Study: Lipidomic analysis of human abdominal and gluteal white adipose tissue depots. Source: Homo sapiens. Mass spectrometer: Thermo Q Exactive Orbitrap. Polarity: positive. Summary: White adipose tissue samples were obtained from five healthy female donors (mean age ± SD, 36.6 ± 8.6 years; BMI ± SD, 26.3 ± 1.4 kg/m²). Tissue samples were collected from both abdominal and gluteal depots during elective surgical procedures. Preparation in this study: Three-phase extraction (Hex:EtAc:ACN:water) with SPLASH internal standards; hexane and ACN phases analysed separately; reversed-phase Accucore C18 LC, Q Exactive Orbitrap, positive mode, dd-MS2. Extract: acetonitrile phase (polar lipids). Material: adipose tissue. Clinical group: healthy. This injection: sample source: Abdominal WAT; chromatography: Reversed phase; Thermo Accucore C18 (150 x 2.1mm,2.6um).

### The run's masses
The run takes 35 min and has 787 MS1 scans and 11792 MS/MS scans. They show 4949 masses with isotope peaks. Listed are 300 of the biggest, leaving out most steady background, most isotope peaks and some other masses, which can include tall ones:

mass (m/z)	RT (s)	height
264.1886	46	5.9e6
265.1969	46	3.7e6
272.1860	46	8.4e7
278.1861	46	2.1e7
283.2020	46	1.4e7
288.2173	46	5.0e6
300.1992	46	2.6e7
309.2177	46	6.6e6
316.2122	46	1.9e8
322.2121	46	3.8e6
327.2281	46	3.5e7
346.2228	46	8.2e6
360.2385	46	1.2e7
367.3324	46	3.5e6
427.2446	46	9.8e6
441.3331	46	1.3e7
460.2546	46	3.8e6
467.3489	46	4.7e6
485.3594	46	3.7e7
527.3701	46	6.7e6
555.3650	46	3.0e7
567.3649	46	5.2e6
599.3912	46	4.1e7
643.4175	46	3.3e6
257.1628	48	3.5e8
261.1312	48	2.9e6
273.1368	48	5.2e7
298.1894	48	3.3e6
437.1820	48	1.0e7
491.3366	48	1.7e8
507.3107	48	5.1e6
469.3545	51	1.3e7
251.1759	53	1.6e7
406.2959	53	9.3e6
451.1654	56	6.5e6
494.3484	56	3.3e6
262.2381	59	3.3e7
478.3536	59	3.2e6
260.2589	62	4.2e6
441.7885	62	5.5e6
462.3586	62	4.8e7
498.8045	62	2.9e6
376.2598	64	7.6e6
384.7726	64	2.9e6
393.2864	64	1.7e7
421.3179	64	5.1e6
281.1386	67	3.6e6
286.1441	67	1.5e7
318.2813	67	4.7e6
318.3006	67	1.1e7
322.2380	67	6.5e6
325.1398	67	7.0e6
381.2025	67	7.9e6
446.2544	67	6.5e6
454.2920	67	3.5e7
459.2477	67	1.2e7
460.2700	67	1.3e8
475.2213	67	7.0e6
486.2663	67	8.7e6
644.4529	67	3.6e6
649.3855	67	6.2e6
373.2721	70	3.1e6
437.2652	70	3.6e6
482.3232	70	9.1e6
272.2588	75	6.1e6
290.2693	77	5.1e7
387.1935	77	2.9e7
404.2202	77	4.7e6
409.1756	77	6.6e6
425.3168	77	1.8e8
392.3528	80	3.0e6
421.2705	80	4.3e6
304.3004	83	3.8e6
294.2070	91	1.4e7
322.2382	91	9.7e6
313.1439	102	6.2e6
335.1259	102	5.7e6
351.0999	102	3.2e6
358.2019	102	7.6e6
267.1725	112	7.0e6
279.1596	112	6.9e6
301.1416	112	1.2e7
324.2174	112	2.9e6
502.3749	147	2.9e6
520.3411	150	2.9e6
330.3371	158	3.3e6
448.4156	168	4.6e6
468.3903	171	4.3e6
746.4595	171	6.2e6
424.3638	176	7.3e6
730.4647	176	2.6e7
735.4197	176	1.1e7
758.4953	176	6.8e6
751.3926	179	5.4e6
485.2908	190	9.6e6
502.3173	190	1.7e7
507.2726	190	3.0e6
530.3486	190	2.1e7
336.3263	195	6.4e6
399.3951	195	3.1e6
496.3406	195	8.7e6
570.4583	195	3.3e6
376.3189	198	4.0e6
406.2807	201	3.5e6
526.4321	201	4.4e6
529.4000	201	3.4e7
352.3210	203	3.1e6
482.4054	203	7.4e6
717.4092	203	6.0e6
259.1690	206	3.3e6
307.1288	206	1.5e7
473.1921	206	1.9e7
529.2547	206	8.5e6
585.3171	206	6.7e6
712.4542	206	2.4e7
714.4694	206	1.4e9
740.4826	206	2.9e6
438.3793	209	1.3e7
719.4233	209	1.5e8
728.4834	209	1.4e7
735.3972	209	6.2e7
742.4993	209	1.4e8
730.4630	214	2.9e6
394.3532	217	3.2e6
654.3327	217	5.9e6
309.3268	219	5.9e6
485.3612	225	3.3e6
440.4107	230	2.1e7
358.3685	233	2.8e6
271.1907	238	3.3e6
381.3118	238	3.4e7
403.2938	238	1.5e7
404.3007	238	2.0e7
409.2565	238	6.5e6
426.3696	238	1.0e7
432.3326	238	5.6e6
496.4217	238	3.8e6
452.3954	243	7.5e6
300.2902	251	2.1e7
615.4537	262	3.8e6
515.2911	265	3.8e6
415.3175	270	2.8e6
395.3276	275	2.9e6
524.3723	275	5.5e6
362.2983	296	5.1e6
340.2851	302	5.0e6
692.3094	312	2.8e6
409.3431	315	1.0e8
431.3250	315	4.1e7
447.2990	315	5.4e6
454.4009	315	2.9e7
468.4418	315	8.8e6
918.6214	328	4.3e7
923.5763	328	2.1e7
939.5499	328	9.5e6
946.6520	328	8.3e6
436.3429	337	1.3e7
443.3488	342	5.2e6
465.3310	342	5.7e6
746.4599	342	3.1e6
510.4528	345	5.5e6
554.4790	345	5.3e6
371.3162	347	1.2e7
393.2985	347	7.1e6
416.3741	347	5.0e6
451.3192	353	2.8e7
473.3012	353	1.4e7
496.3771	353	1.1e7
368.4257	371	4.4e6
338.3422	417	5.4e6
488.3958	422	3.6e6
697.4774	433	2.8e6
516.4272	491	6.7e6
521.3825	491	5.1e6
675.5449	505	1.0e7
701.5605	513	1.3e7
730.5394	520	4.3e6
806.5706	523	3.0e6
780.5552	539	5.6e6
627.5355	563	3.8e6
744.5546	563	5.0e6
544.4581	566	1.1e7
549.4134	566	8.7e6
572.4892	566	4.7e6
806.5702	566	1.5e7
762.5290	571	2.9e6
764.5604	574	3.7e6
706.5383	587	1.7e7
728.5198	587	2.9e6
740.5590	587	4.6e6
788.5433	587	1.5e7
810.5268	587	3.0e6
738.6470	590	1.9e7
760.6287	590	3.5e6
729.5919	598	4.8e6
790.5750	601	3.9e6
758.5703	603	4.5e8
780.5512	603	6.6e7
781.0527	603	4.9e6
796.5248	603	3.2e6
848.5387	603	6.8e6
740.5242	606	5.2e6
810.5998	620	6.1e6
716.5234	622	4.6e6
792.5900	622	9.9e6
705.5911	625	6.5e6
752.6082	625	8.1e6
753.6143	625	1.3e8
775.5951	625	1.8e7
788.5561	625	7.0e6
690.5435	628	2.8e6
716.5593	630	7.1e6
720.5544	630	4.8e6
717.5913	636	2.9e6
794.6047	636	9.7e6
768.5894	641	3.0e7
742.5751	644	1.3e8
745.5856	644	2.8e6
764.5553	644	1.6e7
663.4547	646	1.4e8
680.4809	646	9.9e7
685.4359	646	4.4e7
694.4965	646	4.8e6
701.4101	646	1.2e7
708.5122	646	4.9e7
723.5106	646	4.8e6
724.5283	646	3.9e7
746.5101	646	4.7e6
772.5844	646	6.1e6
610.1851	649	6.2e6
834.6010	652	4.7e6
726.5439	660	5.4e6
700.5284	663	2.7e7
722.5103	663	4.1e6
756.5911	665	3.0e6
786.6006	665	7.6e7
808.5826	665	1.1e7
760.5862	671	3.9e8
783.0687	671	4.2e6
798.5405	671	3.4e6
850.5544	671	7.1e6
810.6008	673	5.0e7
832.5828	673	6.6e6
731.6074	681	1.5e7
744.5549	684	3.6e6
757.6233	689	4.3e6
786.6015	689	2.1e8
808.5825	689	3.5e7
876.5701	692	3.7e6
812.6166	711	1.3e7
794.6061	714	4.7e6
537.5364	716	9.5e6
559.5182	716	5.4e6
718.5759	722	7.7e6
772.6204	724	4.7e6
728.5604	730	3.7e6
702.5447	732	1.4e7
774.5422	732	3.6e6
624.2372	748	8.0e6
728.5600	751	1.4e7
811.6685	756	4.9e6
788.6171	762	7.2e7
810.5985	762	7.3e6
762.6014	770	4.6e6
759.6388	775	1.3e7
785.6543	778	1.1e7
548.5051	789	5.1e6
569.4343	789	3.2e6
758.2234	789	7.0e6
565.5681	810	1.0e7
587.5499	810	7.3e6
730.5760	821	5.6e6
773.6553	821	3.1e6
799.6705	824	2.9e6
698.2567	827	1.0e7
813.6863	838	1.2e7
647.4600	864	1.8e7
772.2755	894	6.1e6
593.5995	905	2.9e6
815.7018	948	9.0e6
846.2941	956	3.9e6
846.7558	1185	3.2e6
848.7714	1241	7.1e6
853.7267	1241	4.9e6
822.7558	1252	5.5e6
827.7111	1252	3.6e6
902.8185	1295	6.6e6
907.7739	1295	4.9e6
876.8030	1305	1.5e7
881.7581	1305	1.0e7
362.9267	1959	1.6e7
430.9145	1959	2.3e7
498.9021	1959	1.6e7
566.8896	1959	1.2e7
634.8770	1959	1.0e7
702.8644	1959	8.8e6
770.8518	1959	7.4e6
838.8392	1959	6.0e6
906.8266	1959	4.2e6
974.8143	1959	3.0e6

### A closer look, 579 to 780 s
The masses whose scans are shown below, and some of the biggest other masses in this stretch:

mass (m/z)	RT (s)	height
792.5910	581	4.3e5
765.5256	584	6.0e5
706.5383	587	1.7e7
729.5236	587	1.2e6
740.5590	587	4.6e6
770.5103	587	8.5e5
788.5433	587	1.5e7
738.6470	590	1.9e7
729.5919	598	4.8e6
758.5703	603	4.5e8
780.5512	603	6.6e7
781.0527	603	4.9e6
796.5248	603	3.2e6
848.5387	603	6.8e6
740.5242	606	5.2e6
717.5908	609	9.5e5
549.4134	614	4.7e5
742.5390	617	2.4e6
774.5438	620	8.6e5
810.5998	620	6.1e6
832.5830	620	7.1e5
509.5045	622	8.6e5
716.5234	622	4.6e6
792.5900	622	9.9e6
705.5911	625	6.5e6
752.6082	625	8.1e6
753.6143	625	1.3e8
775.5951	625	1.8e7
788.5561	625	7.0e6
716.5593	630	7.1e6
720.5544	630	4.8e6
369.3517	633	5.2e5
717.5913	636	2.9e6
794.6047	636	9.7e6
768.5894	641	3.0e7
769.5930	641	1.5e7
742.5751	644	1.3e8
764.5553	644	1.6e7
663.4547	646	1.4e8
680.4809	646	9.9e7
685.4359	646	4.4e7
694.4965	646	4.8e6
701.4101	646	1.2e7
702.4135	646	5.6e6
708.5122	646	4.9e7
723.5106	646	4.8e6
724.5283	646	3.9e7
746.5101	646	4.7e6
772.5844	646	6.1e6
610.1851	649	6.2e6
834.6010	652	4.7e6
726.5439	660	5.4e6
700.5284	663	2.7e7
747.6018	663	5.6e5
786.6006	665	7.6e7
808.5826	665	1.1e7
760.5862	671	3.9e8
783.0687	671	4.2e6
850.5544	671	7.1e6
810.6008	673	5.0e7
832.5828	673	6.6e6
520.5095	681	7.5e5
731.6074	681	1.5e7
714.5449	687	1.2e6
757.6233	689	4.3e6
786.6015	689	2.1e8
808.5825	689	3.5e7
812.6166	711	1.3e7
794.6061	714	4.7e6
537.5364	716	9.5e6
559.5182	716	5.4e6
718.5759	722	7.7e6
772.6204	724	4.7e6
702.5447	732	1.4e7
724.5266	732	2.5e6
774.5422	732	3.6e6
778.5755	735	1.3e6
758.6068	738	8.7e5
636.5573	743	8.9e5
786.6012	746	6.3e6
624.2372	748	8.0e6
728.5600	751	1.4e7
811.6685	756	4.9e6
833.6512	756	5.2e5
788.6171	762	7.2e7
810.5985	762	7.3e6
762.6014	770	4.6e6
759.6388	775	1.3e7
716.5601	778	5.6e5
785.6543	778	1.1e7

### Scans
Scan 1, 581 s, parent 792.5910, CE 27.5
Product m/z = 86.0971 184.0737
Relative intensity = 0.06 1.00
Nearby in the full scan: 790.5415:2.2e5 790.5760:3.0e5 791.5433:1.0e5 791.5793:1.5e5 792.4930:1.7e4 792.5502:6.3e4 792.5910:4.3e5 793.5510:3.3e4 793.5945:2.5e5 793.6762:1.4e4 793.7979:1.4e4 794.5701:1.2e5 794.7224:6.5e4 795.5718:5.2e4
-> Lipid: PC O-38:6 (C46H82NO7P, [M+H]+).
Peak formulas, by exact mass:
- 86.0971 = C5H12N+
- 184.0737 = C5H15NO4P+

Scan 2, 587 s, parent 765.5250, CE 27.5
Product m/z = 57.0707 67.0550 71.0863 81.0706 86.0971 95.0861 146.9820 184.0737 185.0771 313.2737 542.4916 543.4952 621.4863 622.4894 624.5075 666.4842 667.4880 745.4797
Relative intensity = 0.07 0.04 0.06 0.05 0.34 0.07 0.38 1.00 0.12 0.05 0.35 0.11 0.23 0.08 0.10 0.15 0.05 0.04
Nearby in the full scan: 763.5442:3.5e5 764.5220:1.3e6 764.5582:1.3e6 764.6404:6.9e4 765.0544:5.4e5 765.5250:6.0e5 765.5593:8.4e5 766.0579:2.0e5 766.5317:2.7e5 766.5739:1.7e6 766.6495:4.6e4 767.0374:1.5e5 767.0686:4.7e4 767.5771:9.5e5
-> Tentative composition C43H75NO8P+. Likely class: Glycerophospholipids. What was isolated is the M+1 isotope of that ion. The spectrum may be mixed.

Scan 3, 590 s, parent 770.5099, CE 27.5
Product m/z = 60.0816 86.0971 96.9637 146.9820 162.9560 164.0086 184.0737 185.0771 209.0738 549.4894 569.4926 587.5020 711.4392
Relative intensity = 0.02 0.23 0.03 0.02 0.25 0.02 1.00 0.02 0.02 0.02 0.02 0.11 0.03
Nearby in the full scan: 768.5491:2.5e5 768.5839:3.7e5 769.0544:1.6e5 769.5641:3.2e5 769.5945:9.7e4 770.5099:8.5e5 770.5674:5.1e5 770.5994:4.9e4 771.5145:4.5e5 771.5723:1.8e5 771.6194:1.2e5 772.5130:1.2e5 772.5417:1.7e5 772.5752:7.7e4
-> Ion formula C43H74NNaO7P+; adduct and structure open. Likely class: Glycerophospholipids. Another ion of the same compound would help confirm this.
Peak formulas, by exact mass:
- 86.0971 = C5H12N+
- 587.5020 = C36H68NaO4+ (C7H6NO3P lost)

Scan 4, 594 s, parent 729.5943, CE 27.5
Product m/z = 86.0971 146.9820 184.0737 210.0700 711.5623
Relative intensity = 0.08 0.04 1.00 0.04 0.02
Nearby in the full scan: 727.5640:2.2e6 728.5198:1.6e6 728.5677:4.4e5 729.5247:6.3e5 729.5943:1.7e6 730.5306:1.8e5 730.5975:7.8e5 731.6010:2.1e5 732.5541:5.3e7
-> [M+H]+ of SM 36:2;O2, C41H81N2O6P.
Peak formulas, by exact mass:
- 86.0971 = C5H12N+
- 184.0737 = C5H15NO4P+

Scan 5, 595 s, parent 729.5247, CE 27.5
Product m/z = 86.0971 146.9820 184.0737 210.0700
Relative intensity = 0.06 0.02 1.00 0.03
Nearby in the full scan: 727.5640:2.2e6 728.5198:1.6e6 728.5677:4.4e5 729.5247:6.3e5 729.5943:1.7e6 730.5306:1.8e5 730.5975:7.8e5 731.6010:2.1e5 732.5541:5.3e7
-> Tentative composition C38H76NNaO8P+. Likely class: Glycerophospholipids. What was isolated is the M+1 isotope of that ion. The spectrum may be mixed.

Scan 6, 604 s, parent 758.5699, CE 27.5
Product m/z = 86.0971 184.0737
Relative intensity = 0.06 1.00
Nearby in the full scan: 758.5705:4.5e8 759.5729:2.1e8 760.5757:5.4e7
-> [M+H]+ of PC 34:2, C42H80NO8P.
Peak formulas, by exact mass:
- 86.0971 = C5H12N+
- 184.0737 = C5H15NO4P+

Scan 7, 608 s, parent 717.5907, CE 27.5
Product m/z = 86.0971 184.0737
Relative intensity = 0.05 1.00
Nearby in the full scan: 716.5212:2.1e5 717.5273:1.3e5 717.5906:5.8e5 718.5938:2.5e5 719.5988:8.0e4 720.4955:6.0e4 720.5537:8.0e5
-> Level 3: SM 35:1;O2 | C40H81N2O6P | [M+H]+.
Peak formulas, by exact mass:
- 86.0971 = C5H12N+
- 184.0737 = C5H15NO4P+

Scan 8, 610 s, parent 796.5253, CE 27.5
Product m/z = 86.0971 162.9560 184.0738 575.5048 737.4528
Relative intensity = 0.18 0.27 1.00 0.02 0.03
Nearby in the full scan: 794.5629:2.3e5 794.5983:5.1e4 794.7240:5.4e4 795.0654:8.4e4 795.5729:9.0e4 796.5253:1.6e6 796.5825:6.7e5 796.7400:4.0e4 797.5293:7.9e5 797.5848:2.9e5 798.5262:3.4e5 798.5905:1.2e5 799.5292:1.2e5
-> Comes out with scan 6, and together they fit one molecule, C42H80NO8P, as [M+H]+ there and [M+K]+ here. [M+K]+ of PC 34:2, C42H80NO8P. Another ion of the same compound would help confirm this.
Peak formulas, by exact mass:
- 86.0971 = C5H12N+
- 162.9560 = C2H5KO4P+

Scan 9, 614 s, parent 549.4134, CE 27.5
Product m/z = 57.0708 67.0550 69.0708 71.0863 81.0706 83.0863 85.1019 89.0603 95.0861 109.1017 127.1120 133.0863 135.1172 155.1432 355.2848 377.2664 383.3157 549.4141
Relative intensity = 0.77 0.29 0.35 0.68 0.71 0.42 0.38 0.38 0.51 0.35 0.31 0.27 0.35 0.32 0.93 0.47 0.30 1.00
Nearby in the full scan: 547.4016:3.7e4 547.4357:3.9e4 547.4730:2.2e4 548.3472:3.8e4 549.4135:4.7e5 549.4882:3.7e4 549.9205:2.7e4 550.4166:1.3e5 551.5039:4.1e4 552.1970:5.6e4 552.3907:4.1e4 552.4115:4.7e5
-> Tentative composition C31H58NaO6+.
Peak formulas, by exact mass:
- 57.0708 = C4H9+
- 67.0550 = C5H7+
- 69.0708 = C5H9+
- 71.0863 = C5H11+
- 81.0706 = C6H9+
- 83.0863 = C6H11+
- 85.1019 = C6H13+
- 95.0861 = C7H11+
- 109.1017 = C8H13+
- 127.1120 = C8H15O+
- 135.1172 = C10H15+
- 155.1432 = C10H19O+
- 355.2848 = C21H39O4+ (C10H19NaO2 lost)
- 383.3157 = C21H44NaO4+ (C10H14O2 lost)
- 549.4141 = C31H58NaO6+ precursor

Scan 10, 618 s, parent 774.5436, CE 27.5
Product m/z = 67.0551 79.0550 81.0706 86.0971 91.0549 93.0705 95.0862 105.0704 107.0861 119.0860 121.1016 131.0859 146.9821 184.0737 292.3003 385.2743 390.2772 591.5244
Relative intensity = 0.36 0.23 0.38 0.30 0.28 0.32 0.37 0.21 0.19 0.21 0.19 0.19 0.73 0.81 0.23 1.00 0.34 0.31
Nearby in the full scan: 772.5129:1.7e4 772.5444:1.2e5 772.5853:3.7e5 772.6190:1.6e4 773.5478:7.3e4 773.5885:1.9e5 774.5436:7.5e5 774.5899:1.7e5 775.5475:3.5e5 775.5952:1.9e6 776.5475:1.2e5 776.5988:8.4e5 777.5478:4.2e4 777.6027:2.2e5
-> Ion formula C45H77NO7P+; adduct and structure open. Likely class: Glycerophospholipids.
Peak formulas, by exact mass:
- 67.0551 = C5H7+
- 79.0550 = C6H7+
- 81.0706 = C6H9+
- 86.0971 = C5H12N+
- 91.0549 = C7H7+
- 93.0705 = C7H9+
- 95.0862 = C7H11+
- 105.0704 = C8H9+
- 107.0861 = C8H11+
- 119.0860 = C9H11+
- 121.1016 = C9H13+
- 131.0859 = C10H11+
- 184.0737 = C5H15NO4P+
- 292.3003 = C20H38N+
- 385.2743 = C25H37O3+
- 390.2772 = C24H38O4+•
- 591.5244 = C37H69NO4+•

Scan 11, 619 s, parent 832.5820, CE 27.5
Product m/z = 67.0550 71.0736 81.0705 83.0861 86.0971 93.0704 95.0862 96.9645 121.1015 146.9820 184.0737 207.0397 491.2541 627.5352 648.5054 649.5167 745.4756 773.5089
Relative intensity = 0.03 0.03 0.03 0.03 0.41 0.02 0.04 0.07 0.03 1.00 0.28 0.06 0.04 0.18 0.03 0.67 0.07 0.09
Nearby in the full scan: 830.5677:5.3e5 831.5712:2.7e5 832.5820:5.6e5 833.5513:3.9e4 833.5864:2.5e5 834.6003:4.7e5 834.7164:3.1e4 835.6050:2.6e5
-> C46H84NNaO8P+; most likely C46H84NO8P as [M+Na]+. No structure assigned. Likely class: Glycerophospholipids.
Peak formulas, by exact mass:
- 86.0971 = C5H12N+
- 146.9820 = C2H5NaO4P+
- 207.0397 = C5H13NaO5P+
- 627.5352 = C39H72NaO4+

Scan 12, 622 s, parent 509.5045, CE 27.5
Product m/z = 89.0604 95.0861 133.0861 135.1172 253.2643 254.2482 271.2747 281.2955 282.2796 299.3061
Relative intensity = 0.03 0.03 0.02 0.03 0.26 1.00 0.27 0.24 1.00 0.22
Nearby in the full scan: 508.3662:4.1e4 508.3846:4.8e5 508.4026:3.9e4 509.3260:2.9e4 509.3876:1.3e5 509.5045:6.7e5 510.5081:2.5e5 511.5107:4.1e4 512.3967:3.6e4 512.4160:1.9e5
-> C32H65N2O2+; most likely C32H64N2O2 as [M+H]+. No structure assigned. Likely class: Fatty Acyls.
Ranked candidates for C32H64N2O2 [M+H]+:
- N-[2-(tetradecanoylamino)ethyl]hexadecanamide, CCCCCCCCCCCCCCCC(=O)NCCNC(=O)CCCCCCCCCCCCC 50%
- not listed 50%
Peak formulas, by exact mass:
- 253.2643 = C16H33N2+
- 254.2482 = C16H32NO+
- 271.2747 = C16H35N2O+
- 281.2955 = C18H37N2+
- 282.2796 = C18H36NO+
- 299.3061 = C18H39N2O+

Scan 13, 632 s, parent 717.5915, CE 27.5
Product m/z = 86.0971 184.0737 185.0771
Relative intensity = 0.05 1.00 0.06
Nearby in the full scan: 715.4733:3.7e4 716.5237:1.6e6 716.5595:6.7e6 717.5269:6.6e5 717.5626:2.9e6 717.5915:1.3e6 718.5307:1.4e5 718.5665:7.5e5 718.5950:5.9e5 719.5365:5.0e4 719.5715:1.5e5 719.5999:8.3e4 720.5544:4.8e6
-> C40H82N2O6P+; most likely C40H81N2O6P as [M+H]+. No structure assigned. Likely class: Sphingolipids.
Peak formulas, by exact mass:
- 86.0971 = C5H12N+
- 184.0737 = C5H15NO4P+

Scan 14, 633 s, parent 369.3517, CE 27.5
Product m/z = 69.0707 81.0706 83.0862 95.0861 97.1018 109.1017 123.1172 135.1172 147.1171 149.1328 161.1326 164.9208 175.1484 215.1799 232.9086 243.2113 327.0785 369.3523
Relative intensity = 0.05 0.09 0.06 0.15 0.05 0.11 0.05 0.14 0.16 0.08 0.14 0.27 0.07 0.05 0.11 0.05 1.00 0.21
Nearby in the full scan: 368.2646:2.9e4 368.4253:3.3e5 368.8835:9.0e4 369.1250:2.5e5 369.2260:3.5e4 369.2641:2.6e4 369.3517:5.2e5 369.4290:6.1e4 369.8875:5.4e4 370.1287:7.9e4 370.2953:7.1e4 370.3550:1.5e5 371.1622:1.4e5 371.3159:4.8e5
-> Ion formula C27H45+; adduct and structure open. May be an in-source fragment. Some main peaks are unassigned, so the spectrum may be mixed.

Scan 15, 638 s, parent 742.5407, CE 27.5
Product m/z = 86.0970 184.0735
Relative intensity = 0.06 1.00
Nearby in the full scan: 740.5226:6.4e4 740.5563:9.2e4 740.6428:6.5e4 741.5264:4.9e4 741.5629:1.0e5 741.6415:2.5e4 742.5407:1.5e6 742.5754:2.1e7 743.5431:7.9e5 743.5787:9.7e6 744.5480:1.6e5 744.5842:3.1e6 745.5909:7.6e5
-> C41H77NO8P+; most likely C41H76NO8P as [M+H]+. No structure assigned. Likely class: Glycerophospholipids.
Peak formulas, by exact mass:
- 86.0970 = C5H12N+
- 184.0735 = C5H15NO4P+

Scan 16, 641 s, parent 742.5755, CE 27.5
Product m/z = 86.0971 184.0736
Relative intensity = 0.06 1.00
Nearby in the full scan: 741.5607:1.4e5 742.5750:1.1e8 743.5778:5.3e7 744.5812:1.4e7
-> Likely the lipid PC O-34:3 (C42H80NO7P, [M+H]+).
Peak formulas, by exact mass:
- 86.0971 = C5H12N+
- 184.0736 = C5H15NO4P+

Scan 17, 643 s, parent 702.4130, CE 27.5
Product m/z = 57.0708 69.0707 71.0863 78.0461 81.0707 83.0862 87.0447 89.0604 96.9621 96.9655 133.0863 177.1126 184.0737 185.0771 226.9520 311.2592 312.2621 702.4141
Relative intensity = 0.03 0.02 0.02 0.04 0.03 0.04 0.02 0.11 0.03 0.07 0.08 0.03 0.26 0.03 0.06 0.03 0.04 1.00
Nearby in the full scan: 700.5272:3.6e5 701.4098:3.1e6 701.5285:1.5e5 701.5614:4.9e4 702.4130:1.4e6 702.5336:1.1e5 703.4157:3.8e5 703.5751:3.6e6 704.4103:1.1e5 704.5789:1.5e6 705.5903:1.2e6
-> The ion is best explained as C39H61NO8P+.
Peak formulas, by exact mass:
- 57.0708 = C4H9+
- 69.0707 = C5H9+
- 71.0863 = C5H11+
- 81.0707 = C6H9+
- 83.0862 = C6H11+
- 87.0447 = C4H7O2+
- 184.0737 = C5H15NO4P+
- 311.2592 = C19H35O3+
- 702.4141 = C39H61NO8P+ precursor

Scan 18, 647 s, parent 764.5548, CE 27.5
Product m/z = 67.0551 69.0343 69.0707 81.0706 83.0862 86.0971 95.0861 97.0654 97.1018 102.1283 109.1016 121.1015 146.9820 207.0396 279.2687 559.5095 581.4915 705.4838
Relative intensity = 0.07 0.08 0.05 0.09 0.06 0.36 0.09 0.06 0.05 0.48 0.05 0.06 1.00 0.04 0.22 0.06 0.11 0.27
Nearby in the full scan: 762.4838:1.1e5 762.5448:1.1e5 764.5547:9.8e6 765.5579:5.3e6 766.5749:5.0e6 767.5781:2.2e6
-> Comes out with scan 16, and the two masses fit one molecule, C42H80NO7P, as [M+H]+ there and [M+Na]+ here. That would make the ion C42H80NNaO7P+.
Peak formulas, by exact mass:
- 67.0551 = C5H7+
- 69.0343 = C4H5O+
- 69.0707 = C5H9+
- 81.0706 = C6H9+
- 83.0862 = C6H11+
- 86.0971 = C5H12N+
- 95.0861 = C7H11+
- 97.0654 = C6H9O+
- 97.1018 = C7H13+
- 102.1283 = C6H16N+
- 109.1016 = C8H13+
- 121.1015 = C9H13+
- 146.9820 = C2H5NaO4P+
- 207.0396 = C5H13NaO5P+
- 279.2687 = C19H35O+

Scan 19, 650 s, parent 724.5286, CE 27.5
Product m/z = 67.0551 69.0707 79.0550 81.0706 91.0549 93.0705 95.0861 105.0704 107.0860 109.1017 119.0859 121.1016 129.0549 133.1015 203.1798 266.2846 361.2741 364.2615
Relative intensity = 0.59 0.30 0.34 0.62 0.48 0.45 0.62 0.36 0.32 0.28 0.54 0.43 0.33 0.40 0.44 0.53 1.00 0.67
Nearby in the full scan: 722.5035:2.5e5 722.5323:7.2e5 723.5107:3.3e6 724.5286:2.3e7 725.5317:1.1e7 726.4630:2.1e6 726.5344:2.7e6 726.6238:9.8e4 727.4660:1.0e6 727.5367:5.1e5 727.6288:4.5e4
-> Ion formula C41H75NO7P+; adduct and structure open. Likely class: Glycerophospholipids.
Peak formulas, by exact mass:
- 67.0551 = C5H7+
- 69.0707 = C5H9+
- 79.0550 = C6H7+
- 81.0706 = C6H9+
- 91.0549 = C7H7+
- 93.0705 = C7H9+
- 95.0861 = C7H11+
- 105.0704 = C8H9+
- 107.0860 = C8H11+
- 109.1017 = C8H13+
- 119.0859 = C9H11+
- 121.1016 = C9H13+
- 129.0549 = C6H9O3+
- 133.1015 = C10H13+
- 203.1798 = C15H23+
- 266.2846 = C18H36N+
- 364.2615 = C22H36O4+•

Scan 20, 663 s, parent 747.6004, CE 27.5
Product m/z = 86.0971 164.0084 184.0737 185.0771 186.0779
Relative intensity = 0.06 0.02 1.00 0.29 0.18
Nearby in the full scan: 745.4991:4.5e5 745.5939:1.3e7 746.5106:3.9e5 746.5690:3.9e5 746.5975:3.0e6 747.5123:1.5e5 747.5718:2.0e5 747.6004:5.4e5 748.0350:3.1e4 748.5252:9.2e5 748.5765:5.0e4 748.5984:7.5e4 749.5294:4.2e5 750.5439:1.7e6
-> Ion formula C41H84N2O7P+; adduct and structure open. Another ion of the same compound would help confirm this.
Peak formulas, by exact mass:
- 86.0971 = C5H12N+
- 184.0737 = C5H15NO4P+

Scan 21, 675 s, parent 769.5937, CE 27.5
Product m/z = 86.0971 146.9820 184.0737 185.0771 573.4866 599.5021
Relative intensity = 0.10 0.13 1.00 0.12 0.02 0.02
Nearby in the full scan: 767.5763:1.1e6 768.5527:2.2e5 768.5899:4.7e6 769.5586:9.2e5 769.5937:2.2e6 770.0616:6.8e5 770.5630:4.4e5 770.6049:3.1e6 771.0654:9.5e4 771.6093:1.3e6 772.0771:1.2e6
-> Likely the lipid PC O-36:4 (C44H82NO7P, [M+H]+). What was isolated is the M+1 isotope of that ion.

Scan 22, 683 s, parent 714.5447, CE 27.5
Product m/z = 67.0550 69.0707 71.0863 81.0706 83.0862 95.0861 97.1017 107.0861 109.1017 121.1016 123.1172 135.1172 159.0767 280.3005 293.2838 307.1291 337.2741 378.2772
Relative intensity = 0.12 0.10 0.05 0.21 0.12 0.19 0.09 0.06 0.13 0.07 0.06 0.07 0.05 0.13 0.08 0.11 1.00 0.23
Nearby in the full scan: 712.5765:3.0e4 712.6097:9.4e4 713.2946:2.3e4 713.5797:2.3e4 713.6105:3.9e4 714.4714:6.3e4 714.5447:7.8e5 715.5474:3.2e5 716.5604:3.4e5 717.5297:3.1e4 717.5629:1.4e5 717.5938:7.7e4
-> Ion formula C40H77NO7P+; adduct and structure open. Likely class: Glycerophospholipids.
Peak formulas, by exact mass:
- 67.0550 = C5H7+
- 69.0707 = C5H9+
- 71.0863 = C5H11+
- 81.0706 = C6H9+
- 83.0862 = C6H11+
- 95.0861 = C7H11+
- 97.1017 = C7H13+
- 107.0861 = C8H11+
- 109.1017 = C8H13+
- 121.1016 = C9H13+
- 123.1172 = C9H15+
- 135.1172 = C10H15+
- 280.3005 = C19H38N+
- 378.2772 = C23H38O4+•

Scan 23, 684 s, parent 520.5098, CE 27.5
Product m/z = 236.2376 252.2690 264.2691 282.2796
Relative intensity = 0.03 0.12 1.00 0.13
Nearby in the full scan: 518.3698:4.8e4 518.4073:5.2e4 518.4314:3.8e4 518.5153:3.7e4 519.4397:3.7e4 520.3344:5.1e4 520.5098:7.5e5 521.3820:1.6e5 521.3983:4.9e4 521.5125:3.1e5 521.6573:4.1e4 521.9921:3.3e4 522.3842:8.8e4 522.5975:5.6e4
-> Cer 18:1;O2/16:0, C34H67NO3, [M+H-H2O]+; ceramide by its class-specific fragments.
Peak formulas, by exact mass:
- 252.2690 = C17H34N+
- 264.2691 = C18H34N+
- 282.2796 = C18H36NO+

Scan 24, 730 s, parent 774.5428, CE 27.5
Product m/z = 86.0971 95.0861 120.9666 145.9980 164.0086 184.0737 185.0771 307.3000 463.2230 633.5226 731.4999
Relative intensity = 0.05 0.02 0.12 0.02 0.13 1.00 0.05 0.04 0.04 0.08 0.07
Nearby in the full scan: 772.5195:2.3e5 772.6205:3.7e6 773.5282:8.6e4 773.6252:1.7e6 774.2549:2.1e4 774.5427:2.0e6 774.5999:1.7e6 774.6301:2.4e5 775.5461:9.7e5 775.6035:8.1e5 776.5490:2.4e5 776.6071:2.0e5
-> Ion formula C43H78NNaO7P+; adduct and structure open. Likely class: Glycerophospholipids. Another ion of the same compound would help confirm this.
Peak formulas, by exact mass:
- 86.0971 = C5H12N+
- 164.0086 = C2H8NNaO4P+
- 463.2230 = C23H37NaO6P+
- 633.5226 = C41H70NaO3+ (C2H8NO4P lost)
- 731.4999 = C41H73NaO7P+ (C2H5N lost)

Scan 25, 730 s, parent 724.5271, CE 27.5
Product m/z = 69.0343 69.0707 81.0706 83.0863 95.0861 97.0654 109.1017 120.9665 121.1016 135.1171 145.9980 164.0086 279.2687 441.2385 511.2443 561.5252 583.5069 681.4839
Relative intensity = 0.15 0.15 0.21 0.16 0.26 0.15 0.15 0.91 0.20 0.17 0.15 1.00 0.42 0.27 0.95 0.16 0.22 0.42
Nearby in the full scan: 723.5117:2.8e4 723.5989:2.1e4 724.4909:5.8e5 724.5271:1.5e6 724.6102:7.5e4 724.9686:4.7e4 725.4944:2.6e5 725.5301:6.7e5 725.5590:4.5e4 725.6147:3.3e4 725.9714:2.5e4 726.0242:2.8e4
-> C39H76NNaO7P+; most likely C39H76NO7P as [M+Na]+. No structure assigned. Likely class: Glycerophospholipids.
Peak formulas, by exact mass:
- 69.0343 = C4H5O+
- 69.0707 = C5H9+
- 81.0706 = C6H9+
- 83.0863 = C6H11+
- 95.0861 = C7H11+
- 97.0654 = C6H9O+
- 109.1017 = C8H13+
- 121.1016 = C9H13+
- 135.1171 = C10H15+
- 145.9980 = C2H6NNaO3P+
- 164.0086 = C2H8NNaO4P+
- 279.2687 = C19H35O+
- 441.2385 = C21H39NaO6P+
- 583.5069 = C37H68NaO3+ (C2H8NO4P lost)
- 681.4839 = C37H71NaO7P+ (C2H5N lost)

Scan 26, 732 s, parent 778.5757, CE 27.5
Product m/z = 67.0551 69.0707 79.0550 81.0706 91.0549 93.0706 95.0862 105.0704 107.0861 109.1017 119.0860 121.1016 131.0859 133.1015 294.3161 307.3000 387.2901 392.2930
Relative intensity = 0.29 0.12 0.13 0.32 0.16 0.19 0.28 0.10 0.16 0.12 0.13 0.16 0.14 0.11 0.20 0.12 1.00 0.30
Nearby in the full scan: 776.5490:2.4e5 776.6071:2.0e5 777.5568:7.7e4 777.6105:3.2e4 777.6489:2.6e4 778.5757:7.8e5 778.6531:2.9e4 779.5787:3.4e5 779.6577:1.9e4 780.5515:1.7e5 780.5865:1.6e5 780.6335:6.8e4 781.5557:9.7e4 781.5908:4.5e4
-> Ion formula C45H81NO7P+; adduct and structure open. Likely class: Glycerophospholipids.
Peak formulas, by exact mass:
- 67.0551 = C5H7+
- 69.0707 = C5H9+
- 79.0550 = C6H7+
- 81.0706 = C6H9+
- 91.0549 = C7H7+
- 93.0706 = C7H9+
- 95.0862 = C7H11+
- 105.0704 = C8H9+
- 107.0861 = C8H11+
- 109.1017 = C8H13+
- 119.0860 = C9H11+
- 121.1016 = C9H13+
- 131.0859 = C10H11+
- 133.1015 = C10H13+
- 294.3161 = C20H40N+
- 307.3000 = C21H39O+
- 387.2901 = C25H39O3+
- 392.2930 = C20H43NO4P+

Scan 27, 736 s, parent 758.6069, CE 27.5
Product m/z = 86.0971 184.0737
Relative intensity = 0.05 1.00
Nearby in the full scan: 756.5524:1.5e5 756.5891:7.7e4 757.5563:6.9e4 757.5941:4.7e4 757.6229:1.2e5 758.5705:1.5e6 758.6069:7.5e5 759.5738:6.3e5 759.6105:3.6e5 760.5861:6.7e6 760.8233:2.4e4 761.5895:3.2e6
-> C43H85NO7P+; most likely C43H84NO7P as [M+H]+. No structure assigned. Likely class: Glycerophospholipids. The spectrum may be mixed.
Peak formulas, by exact mass:
- 86.0971 = C5H12N+
- 184.0737 = C5H15NO4P+

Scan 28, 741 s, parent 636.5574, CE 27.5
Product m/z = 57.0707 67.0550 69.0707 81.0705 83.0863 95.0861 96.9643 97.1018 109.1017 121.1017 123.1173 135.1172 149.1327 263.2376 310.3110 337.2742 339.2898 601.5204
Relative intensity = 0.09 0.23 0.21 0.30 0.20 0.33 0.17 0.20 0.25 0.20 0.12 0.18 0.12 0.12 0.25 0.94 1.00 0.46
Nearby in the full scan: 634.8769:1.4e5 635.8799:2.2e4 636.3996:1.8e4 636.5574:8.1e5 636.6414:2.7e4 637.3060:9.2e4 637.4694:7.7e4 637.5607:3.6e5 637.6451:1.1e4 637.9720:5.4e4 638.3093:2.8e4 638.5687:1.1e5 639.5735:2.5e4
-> Ion formula C39H74NO5+; adduct and structure open. Likely class: Glycerolipids.
Peak formulas, by exact mass:
- 57.0707 = C4H9+
- 67.0550 = C5H7+
- 69.0707 = C5H9+
- 81.0705 = C6H9+
- 83.0863 = C6H11+
- 95.0861 = C7H11+
- 97.1018 = C7H13+
- 109.1017 = C8H13+
- 121.1017 = C9H13+
- 123.1173 = C9H15+
- 135.1172 = C10H15+
- 149.1327 = C11H17+
- 263.2376 = C18H31O+
- 310.3110 = C20H40NO+
- 337.2742 = C21H37O3+
- 601.5204 = C39H69O4+ (H2O + NH3 lost)

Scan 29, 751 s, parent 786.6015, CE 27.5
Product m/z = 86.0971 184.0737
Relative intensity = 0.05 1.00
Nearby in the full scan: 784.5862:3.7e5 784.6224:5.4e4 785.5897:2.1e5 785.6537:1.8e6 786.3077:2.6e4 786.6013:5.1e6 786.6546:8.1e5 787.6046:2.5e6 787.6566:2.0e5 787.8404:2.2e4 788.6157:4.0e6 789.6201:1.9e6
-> PC 36:2, C44H84NO8P, [M+H]+; phosphatidylcholine by its class-specific fragments.
Peak formulas, by exact mass:
- 86.0971 = C5H12N+
- 184.0737 = C5H15NO4P+

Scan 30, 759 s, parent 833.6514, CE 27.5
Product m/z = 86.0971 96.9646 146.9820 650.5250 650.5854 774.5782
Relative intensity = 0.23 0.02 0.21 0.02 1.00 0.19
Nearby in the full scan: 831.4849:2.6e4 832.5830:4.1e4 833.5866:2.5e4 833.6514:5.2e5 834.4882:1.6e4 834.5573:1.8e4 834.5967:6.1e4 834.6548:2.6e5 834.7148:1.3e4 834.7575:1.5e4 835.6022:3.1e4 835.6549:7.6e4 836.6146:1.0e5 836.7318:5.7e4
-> Ion formula C47H91N2NaO6P+; adduct and structure open.

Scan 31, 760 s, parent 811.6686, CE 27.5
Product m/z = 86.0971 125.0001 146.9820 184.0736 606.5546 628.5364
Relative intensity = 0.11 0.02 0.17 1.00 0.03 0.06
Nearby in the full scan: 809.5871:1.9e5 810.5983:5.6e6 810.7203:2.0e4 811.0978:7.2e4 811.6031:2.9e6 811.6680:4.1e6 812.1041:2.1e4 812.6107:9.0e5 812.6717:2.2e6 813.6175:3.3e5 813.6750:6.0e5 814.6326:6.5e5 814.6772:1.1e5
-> [M+H]+ of SM 42:3;O2, C47H91N2O6P.
Peak formulas, by exact mass:
- 86.0971 = C5H12N+
- 184.0736 = C5H15NO4P+

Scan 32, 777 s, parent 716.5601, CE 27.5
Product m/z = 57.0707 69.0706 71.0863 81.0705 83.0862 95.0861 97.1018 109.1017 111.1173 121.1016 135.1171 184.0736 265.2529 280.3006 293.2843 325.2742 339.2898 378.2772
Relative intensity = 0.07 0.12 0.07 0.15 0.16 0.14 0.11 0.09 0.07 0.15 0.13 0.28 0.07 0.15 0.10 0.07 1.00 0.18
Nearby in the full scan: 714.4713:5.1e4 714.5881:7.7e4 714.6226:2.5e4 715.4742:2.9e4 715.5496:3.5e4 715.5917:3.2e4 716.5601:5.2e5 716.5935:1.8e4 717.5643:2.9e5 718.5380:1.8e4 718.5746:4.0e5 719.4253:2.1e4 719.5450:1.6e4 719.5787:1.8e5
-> Ion formula C40H79NO7P+; adduct and structure open. Likely class: Glycerophospholipids.
Peak formulas, by exact mass:
- 57.0707 = C4H9+
- 69.0706 = C5H9+
- 71.0863 = C5H11+
- 81.0705 = C6H9+
- 83.0862 = C6H11+
- 95.0861 = C7H11+
- 97.1018 = C7H13+
- 109.1017 = C8H13+
- 111.1173 = C8H15+
- 121.1016 = C9H13+
- 135.1171 = C10H15+
- 184.0736 = C5H15NO4P+
- 265.2529 = C18H33O+
- 280.3006 = C19H38N+
- 293.2843 = C20H37O+
- 325.2742 = C20H37O3+
- 378.2772 = C23H38O4+•

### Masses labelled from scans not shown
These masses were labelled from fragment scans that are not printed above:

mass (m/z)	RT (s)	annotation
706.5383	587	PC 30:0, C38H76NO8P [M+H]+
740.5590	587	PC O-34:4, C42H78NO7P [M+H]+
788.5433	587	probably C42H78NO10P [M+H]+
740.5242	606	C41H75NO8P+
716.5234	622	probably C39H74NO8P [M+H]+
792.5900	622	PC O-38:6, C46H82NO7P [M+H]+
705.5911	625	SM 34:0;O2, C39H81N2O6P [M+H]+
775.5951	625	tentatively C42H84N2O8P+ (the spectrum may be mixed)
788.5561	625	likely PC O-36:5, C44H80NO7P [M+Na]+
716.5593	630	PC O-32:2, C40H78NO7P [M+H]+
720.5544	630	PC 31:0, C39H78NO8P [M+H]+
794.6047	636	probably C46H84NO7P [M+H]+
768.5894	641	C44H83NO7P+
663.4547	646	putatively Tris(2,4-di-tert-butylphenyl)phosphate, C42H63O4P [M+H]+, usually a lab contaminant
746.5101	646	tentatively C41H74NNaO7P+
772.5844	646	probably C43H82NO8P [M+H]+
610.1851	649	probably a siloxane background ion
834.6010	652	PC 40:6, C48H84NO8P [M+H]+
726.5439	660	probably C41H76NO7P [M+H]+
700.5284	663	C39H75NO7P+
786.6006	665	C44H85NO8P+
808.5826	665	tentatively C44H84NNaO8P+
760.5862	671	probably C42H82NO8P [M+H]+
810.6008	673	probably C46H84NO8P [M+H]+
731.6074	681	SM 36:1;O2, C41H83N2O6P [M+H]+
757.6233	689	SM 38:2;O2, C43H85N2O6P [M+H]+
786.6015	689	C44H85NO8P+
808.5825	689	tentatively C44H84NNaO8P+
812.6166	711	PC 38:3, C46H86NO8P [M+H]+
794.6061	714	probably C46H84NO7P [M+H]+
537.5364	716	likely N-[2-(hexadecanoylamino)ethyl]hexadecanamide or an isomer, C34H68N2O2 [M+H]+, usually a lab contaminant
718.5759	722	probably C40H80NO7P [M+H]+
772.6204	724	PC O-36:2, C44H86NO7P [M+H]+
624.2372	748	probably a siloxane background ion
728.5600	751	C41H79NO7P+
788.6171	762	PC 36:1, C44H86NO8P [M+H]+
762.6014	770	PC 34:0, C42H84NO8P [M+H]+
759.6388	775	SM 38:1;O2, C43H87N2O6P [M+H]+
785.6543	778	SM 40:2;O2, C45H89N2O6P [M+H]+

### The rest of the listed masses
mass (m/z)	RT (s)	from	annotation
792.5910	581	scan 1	PC O-38:6, C46H82NO7P [M+H]+
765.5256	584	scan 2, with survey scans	probably an isotope peak of 764.5226
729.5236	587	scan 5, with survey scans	probably an isotope peak of 728.5198
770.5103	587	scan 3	probably C43H74NNaO7P+
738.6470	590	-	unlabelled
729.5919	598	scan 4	SM 36:2;O2, C41H81N2O6P [M+H]+
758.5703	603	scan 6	PC 34:2, C42H80NO8P [M+H]+
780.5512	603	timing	probably [M+Na]+ of the molecule that gives 758.5703 (PC 34:2)
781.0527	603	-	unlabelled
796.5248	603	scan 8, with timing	probably [M+K]+ of the molecule that gives 758.5703 (PC 34:2)
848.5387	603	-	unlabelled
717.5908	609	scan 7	SM 35:1;O2, C40H81N2O6P [M+H]+
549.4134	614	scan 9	tentatively C31H58NaO6+
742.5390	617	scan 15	probably C41H76NO8P [M+H]+
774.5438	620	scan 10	C45H77NO7P+
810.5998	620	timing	probably [M+H]+ of the molecule that gives 832.5830 (C46H84NO8P)
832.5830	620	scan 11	probably C46H84NO8P [M+Na]+
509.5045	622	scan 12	probably C32H64N2O2 [M+H]+
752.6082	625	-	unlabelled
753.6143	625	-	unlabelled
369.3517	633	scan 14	probably C27H45+ (the spectrum may be mixed)
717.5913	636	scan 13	probably C40H81N2O6P [M+H]+
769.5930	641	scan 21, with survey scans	probably an isotope peak of 768.5894
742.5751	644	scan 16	likely PC O-34:3, C42H80NO7P [M+H]+
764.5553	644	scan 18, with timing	probably [M+Na]+ of the molecule that gives 742.5751 (likely PC O-34:3)
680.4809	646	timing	probably [M+NH4]+ of the molecule that gives 663.4547 (putatively Tris(2,4-di-tert-butylphenyl)phosphate), usually a lab contaminant
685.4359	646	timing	probably [M+Na]+ of the molecule that gives 663.4547 (putatively Tris(2,4-di-tert-butylphenyl)phosphate), usually a lab contaminant
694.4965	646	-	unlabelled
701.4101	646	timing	probably [M+K]+ of the molecule that gives 663.4547 (putatively Tris(2,4-di-tert-butylphenyl)phosphate), usually a lab contaminant
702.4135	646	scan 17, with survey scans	probably an isotope peak of 701.4101, and not the ion that its scan alone suggests
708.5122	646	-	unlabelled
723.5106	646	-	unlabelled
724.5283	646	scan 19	C41H75NO7P+
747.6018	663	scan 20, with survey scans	probably an isotope peak of 744.5907, and not the ion that its scan alone suggests
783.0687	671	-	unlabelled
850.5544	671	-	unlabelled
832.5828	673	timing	probably [M+Na]+ of the molecule that gives 810.6008 (C46H84NO8P)
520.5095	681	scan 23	Cer 18:1;O2/16:0, C34H67NO3 [M+H-H2O]+
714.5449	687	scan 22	C40H77NO7P+
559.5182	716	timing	probably [M+Na]+ of the molecule that gives 537.5364 (likely N-[2-(hexadecanoylamino)ethyl]hexadecanamide or an isomer), usually a lab contaminant
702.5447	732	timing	probably [M+H]+ of the molecule that gives 724.5266 (C39H76NO7P)
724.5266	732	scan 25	probably C39H76NO7P [M+Na]+
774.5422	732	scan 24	probably C43H78NNaO7P+
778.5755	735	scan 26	C45H81NO7P+
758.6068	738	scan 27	probably C43H84NO7P [M+H]+ (the spectrum may be mixed)
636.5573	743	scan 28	C39H74NO5+
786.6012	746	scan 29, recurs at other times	PC 36:2, C44H84NO8P [M+H]+ (perhaps background, or a peak's tail)
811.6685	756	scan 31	SM 42:3;O2, C47H91N2O6P [M+H]+
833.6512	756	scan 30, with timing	probably [M+Na]+ of the molecule that gives 811.6685 (SM 42:3;O2)
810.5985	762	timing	probably [M+Na]+ of the molecule that gives 788.6171 (PC 36:1)
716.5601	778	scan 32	C40H79NO7P+

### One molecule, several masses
- At 603 s, 3 masses probably come from one molecule, PC 34:2 (C42H80NO8P): 758.5703 [M+H]+, 780.5512 [M+Na]+ and 796.5248 [M+K]+.
- At 620 s, 2 masses probably come from one molecule, C46H84NO8P: 832.5830 [M+Na]+ and 810.5998 [M+H]+.
- At 644 s, 2 masses probably come from one molecule, likely PC O-34:3 (C42H80NO7P): 742.5751 [M+H]+ and 764.5553 [M+Na]+.
- At 646 s, 4 masses probably come from one molecule, putatively Tris(2,4-di-tert-butylphenyl)phosphate (C42H63O4P), usually a lab contaminant: 663.4547 [M+H]+, 685.4359 [M+Na]+, 680.4809 [M+NH4]+ and 701.4101 [M+K]+.
- At 673 s, 2 masses probably come from one molecule, C46H84NO8P: 810.6008 [M+H]+ and 832.5828 [M+Na]+.
- At 716 s, 2 masses probably come from one molecule, likely N-[2-(hexadecanoylamino)ethyl]hexadecanamide or an isomer (C34H68N2O2), usually a lab contaminant: 537.5364 [M+H]+ and 559.5182 [M+Na]+.
- At 732 s, 2 masses probably come from one molecule, C39H76NO7P: 724.5266 [M+Na]+ and 702.5447 [M+H]+.
- At 756 s, 2 masses probably come from one molecule, SM 42:3;O2 (C47H91N2O6P): 811.6685 [M+H]+ and 833.6512 [M+Na]+.
- At 762 s, 2 masses probably come from one molecule, PC 36:1 (C44H86NO8P): 788.6171 [M+H]+ and 810.5985 [M+Na]+.